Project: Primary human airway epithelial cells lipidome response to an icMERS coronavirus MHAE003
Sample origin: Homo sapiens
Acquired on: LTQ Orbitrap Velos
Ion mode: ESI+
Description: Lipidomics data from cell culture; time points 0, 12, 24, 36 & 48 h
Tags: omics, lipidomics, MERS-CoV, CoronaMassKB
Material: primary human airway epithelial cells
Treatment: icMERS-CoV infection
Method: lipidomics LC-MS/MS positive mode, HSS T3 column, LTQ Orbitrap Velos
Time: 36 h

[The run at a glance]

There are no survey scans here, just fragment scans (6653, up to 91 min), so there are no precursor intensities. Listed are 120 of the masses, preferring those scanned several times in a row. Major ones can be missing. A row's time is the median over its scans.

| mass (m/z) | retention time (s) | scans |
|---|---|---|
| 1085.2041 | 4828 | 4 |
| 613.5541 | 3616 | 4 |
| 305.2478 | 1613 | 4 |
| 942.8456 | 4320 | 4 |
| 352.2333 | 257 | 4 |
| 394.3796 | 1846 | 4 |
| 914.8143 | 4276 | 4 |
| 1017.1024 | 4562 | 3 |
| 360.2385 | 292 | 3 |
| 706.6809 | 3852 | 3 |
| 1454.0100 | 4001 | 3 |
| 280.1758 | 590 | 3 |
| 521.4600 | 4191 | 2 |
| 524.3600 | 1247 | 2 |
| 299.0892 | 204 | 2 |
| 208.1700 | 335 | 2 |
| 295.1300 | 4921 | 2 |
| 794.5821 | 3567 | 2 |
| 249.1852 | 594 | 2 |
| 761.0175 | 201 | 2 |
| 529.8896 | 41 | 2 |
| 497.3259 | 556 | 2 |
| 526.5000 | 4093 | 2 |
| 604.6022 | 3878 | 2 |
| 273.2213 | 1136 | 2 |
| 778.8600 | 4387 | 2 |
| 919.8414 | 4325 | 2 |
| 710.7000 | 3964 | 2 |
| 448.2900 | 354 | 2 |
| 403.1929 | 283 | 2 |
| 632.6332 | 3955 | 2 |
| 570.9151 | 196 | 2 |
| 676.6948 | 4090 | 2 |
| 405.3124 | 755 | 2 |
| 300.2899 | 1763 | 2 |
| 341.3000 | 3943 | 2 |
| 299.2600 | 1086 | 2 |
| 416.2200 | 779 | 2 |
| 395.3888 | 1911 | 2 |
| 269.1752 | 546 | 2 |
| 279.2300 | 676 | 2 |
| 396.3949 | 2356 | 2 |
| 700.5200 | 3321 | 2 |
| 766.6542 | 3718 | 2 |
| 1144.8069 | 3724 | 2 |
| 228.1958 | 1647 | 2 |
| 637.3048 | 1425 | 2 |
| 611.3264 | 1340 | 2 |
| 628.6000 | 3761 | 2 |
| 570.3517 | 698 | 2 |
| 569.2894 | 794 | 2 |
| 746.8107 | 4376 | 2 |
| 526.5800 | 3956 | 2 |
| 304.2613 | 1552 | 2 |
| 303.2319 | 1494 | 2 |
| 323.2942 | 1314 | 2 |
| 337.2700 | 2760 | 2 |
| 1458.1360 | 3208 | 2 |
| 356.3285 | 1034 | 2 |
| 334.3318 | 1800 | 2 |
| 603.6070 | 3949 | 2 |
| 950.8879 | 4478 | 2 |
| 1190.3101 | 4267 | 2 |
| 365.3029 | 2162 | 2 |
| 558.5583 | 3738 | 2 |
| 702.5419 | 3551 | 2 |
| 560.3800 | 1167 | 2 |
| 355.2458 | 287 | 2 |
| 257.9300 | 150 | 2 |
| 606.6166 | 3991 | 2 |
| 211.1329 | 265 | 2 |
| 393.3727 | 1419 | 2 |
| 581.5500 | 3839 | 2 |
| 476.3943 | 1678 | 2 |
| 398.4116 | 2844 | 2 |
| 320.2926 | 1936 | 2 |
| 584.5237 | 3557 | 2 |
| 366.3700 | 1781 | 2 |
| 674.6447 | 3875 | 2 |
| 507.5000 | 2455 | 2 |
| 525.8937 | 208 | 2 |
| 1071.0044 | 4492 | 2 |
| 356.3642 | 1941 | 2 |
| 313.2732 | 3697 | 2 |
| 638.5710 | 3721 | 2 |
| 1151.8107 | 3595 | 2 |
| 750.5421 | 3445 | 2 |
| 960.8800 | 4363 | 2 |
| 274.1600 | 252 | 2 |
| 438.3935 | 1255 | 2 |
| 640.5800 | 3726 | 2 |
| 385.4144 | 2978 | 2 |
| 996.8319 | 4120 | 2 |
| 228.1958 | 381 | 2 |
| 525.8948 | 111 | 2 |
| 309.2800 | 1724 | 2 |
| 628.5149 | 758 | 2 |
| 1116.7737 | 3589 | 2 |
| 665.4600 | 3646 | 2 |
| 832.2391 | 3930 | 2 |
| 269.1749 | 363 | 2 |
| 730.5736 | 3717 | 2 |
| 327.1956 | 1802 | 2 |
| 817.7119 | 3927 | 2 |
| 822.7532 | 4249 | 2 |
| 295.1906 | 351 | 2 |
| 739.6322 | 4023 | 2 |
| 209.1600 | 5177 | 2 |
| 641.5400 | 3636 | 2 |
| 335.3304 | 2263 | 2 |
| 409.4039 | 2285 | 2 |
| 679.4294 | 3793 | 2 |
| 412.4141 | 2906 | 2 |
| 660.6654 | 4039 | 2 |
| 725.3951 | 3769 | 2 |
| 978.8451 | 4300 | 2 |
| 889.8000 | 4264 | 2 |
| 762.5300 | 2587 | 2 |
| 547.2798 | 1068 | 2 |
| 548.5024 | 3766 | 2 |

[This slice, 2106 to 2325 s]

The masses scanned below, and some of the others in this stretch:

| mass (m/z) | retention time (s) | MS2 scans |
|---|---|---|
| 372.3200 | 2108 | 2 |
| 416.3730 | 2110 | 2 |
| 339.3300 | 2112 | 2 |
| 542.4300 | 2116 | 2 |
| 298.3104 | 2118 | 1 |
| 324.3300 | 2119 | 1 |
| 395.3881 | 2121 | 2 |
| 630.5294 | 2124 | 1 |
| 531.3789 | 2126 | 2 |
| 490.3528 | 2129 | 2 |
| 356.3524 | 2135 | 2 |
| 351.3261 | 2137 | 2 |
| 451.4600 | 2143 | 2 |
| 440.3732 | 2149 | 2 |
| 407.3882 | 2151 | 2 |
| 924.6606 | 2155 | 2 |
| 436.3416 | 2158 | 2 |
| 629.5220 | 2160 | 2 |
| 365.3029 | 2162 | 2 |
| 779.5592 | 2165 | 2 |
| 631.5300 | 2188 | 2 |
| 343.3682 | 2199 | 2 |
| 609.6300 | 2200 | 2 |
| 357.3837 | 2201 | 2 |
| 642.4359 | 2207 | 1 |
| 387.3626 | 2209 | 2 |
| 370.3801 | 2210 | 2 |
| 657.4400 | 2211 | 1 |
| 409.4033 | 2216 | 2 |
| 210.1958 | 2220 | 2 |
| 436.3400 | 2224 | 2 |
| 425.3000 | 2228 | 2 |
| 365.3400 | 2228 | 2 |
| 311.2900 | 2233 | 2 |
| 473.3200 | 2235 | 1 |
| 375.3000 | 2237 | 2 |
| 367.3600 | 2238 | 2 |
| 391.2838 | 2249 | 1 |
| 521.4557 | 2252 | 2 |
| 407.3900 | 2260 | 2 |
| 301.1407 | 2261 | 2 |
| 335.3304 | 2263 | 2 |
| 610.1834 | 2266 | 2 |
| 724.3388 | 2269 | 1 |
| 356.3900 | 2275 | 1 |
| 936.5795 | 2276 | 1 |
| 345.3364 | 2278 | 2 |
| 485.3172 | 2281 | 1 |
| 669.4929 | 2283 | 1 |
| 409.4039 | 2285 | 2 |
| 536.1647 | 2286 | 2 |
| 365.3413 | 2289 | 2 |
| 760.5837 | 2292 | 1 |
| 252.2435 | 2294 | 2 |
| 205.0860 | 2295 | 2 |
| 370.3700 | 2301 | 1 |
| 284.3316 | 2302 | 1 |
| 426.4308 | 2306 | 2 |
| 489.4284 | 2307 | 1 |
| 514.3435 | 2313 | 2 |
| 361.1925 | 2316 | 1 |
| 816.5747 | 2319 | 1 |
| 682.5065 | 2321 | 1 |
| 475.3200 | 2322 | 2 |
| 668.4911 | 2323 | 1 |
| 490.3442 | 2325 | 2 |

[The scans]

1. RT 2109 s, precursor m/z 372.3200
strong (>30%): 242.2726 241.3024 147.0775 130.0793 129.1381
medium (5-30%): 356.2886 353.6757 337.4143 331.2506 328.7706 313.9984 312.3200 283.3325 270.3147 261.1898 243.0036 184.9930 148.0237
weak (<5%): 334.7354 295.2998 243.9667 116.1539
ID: Low-mass fragments fit 129.1381 C7H17N2+. Tentative formulas, best first: C20H42N3O3+, score 0.12. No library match.

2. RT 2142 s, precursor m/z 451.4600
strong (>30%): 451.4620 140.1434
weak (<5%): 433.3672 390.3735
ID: Tentative composition C29H59N2O+. A better scan would help confirm this. (p = 0.77).
Annotated peaks: 140.1434 C9H18N+ | 451.4620 precursor

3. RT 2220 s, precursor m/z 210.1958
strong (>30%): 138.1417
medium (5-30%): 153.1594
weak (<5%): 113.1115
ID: The ion is C12H24N3+. A better scan would help confirm this.

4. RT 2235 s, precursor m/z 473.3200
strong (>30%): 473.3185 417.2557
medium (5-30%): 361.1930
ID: Tentative composition C29H46O3P+. (p = 0.72). Likely class: Benzene and substituted derivatives.
Annotated peaks: 361.1930 C21H30O3P+ | 417.2557 C25H38O3P+ (C4H8 lost) | 473.3185 precursor

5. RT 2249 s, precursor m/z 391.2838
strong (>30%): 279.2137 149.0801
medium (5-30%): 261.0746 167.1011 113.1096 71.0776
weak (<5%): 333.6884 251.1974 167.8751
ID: Likely formula C24H38O4 ([M+H]+, ion C24H39O4+). Some main peaks are unassigned, so the spectrum may be mixed.

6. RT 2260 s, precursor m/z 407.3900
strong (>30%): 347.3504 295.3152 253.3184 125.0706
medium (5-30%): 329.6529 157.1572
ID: The ion is C27H51O2+. A better scan would help confirm this. Some main peaks are unassigned, so the spectrum may be mixed.

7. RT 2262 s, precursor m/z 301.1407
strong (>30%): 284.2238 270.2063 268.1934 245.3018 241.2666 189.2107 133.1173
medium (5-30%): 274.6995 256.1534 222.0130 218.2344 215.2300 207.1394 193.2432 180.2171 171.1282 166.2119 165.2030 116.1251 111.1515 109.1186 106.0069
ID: Tentative composition C16H22NaO4+. Another ion of the same compound would help confirm this.

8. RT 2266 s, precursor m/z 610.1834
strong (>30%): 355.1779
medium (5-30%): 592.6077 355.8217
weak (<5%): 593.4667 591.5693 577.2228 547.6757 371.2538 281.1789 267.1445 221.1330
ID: Likely siloxane background ion. A better scan would help confirm this. (p = 0.93)

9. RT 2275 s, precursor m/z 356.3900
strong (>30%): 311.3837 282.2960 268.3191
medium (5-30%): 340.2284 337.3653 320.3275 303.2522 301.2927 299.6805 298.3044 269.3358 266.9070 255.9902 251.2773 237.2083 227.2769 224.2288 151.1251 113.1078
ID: Tentative composition C23H50NO+. A better scan would help confirm this. Some main peaks are unassigned, so the spectrum may be mixed.

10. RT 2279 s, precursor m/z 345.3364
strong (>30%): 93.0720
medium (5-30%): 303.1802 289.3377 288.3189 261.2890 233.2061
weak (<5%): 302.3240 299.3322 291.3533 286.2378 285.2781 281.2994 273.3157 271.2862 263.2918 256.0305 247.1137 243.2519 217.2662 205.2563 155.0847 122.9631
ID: Tentative composition C21H45O3+. Some main peaks are unassigned, so the spectrum may be mixed.

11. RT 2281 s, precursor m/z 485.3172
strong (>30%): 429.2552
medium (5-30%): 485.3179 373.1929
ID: Tentative composition C30H46O3P+. (p = 0.64). Likely class: Benzene and substituted derivatives.
Annotated peaks: 373.1929 C22H30O3P+ | 429.2552 C26H38O3P+ (C4H8 lost) | 485.3179 precursor

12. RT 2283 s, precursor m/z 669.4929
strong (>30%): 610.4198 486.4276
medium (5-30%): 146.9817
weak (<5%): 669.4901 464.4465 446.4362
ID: Tentatively the lipid SM 30:1;O2 (C35H71N2O6P, [M+Na]+). (p = 0.54).
Annotated peaks: 146.9817 C2H5NaO4P+ | 610.4198 C32H62NNaO6P+ (C3H9N lost) | 669.4901 precursor

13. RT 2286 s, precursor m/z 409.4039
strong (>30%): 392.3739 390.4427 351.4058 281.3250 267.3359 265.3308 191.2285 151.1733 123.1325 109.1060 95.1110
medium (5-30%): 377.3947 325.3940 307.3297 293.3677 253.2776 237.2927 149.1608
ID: The ion is C27H53O2+. A better scan would help confirm this. Some main peaks are unassigned, so the spectrum may be mixed.

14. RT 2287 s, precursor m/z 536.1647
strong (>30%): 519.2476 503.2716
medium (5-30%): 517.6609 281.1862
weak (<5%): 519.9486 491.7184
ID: Likely siloxane background ion. A better scan would help confirm this. (p = 0.93)

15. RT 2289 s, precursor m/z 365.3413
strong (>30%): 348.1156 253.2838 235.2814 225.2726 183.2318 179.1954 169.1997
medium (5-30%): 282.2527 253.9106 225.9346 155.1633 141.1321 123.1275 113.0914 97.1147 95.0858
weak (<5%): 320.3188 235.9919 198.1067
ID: The ion is C24H45O2+. A better scan would help confirm this. Some main peaks are unassigned, so the spectrum may be mixed.

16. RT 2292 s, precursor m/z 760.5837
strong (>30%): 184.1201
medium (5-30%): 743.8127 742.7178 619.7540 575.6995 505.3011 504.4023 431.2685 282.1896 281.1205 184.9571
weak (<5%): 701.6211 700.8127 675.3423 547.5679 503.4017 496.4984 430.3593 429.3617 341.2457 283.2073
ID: Tentative composition C42H83NO8P+. A better scan would help confirm this. Some main peaks are unassigned, so the spectrum may be mixed.

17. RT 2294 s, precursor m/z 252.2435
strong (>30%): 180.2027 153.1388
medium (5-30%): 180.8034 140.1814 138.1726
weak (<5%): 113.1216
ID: The ion is C15H30N3+. A better scan would help confirm this. Some main peaks are unassigned, so the spectrum may be mixed.

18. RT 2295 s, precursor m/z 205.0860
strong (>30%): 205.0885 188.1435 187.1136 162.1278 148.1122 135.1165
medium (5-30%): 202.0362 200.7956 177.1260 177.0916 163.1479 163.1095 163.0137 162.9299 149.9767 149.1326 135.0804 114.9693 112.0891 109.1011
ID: Tentative composition C12H13O3+. A better scan would help confirm this.

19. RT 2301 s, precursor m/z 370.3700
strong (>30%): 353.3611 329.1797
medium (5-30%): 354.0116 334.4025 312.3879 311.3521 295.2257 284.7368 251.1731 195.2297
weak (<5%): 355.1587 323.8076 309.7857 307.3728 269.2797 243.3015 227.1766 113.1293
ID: Tentative composition C23H48NO2+. A better scan would help confirm this. Some main peaks are unassigned, so the spectrum may be mixed.

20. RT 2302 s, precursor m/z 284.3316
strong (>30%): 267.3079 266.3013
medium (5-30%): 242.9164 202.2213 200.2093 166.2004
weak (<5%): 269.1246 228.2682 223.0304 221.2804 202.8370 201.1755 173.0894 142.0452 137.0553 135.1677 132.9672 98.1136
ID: Tentative composition C19H42N+. A better scan would help confirm this. Some main peaks are unassigned, so the spectrum may be mixed.

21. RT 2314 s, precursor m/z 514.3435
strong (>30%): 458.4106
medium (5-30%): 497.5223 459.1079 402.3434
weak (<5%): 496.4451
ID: Tentative composition C31H49NO3P+. Another ion of the same compound would help confirm this. Some main peaks are unassigned, so the spectrum may be mixed.

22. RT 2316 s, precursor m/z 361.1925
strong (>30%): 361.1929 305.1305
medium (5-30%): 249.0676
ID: Tentative composition C21H30O3P+. (p = 0.63). Likely class: Benzene and substituted derivatives.
Annotated peaks: 249.0676 C13H14O3P+ | 305.1305 C17H22O3P+ (C4H8 lost) | 361.1929 precursor
Structure candidates for C21H29O3P [M+H]+, most likely first: CC(C)(C)c1ccc(OP(C)(=O)Oc2ccc(C(C)(C)C)cc2)cc1 (0.19) | CC(C)(C)c1ccccc1OP(C)(=O)Oc1ccccc1C(C)(C)C (in silico) (0.03) | something else (0.78)

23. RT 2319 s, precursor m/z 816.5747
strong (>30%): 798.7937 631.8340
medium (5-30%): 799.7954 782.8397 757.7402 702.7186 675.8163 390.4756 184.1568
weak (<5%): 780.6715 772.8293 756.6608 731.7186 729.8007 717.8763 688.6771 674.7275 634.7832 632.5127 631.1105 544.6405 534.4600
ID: Tentative composition C44H83NO10P+. A better scan would help confirm this. Some main peaks are unassigned, so the spectrum may be mixed.

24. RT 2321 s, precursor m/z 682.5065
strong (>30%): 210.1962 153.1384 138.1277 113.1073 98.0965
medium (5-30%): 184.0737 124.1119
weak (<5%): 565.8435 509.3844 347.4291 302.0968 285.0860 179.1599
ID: Low-mass fragments fit 153.1384 C9H17N2+, 138.1277 C9H16N+, 124.1119 C8H14N+, 113.1073 C6H13N2+, 98.0965 C6H12N+. No formula scored well. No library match.

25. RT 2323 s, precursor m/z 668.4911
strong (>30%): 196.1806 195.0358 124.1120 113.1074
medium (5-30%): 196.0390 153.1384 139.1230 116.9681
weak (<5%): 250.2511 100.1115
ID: Low-mass fragments fit 153.1384 C9H17N2+, 139.1230 C8H15N2+, 124.1120 C8H14N+, 113.1074 C6H13N2+. No formula scored well. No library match.

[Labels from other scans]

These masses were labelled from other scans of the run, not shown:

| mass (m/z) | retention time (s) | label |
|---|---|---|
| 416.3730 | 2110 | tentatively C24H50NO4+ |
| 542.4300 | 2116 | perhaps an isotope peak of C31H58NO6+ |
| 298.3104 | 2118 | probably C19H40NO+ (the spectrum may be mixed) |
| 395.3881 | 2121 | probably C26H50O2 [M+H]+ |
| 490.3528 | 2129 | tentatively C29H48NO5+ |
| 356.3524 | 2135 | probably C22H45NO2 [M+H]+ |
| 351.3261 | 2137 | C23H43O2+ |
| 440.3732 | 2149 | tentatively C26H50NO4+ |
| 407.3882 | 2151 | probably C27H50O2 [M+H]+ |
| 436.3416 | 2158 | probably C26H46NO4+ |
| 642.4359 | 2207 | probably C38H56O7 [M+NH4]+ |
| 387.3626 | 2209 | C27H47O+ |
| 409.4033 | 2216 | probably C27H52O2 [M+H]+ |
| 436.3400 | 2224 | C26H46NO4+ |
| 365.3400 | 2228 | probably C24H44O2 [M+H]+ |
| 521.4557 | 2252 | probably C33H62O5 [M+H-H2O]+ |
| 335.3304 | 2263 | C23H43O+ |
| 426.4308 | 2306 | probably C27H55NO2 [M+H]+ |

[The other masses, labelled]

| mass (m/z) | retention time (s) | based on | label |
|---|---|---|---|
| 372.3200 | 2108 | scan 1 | unassigned |
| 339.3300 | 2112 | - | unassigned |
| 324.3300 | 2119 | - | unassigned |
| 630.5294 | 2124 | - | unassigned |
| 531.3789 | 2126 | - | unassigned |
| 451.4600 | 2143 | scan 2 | tentatively C29H59N2O+ |
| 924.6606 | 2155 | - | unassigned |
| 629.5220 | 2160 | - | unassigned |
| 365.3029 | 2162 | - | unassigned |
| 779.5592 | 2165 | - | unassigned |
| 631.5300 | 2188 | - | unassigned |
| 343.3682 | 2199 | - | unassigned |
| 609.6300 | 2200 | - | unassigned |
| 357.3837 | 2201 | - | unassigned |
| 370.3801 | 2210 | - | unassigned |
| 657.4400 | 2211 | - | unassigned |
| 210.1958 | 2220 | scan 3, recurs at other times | probably C12H24N3+ (perhaps background, or a peak's tail) |
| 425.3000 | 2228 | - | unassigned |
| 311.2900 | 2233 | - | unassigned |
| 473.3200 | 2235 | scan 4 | tentatively C29H46O3P+ |
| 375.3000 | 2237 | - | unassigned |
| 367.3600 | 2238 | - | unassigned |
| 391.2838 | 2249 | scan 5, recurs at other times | probably C24H38O4 [M+H]+ (the spectrum may be mixed) (perhaps background, or a peak's tail) |
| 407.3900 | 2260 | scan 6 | probably C27H51O2+ (the spectrum may be mixed) |
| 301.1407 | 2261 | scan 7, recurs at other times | tentatively C16H22NaO4+ (perhaps background, or a peak's tail) |
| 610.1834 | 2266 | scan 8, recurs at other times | probably a siloxane background ion (perhaps background, or a peak's tail) |
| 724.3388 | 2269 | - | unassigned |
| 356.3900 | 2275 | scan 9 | tentatively C23H50NO+ (the spectrum may be mixed) |
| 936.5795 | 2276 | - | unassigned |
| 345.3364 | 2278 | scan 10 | tentatively C21H45O3+ (the spectrum may be mixed) |
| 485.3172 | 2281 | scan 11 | tentatively C30H46O3P+ |
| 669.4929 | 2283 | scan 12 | tentatively SM 30:1;O2, C35H71N2O6P [M+Na]+ |
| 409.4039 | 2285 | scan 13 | probably C27H53O2+ (the spectrum may be mixed) |
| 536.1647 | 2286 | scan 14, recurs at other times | probably a siloxane background ion (perhaps background, or a peak's tail) |
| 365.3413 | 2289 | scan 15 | probably C24H45O2+ (the spectrum may be mixed) |
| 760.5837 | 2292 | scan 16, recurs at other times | tentatively C42H83NO8P+ (the spectrum may be mixed) (perhaps background, or a peak's tail) |
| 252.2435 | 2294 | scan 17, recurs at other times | probably C15H30N3+ (the spectrum may be mixed) (perhaps background, or a peak's tail) |
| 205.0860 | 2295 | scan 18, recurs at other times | tentatively C12H13O3+ (perhaps background, or a peak's tail) |
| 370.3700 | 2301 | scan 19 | tentatively C23H48NO2+ (the spectrum may be mixed) |
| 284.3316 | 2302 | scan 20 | tentatively C19H42N+ (the spectrum may be mixed) |
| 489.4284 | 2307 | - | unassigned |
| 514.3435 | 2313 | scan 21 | tentatively C31H49NO3P+ (the spectrum may be mixed) |
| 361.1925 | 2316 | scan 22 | tentatively C21H30O3P+ |
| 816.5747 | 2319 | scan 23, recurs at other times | tentatively C44H83NO10P+ (the spectrum may be mixed) (perhaps background, or a peak's tail) |
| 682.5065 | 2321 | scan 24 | unassigned |
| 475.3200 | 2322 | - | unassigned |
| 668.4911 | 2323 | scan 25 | unassigned |
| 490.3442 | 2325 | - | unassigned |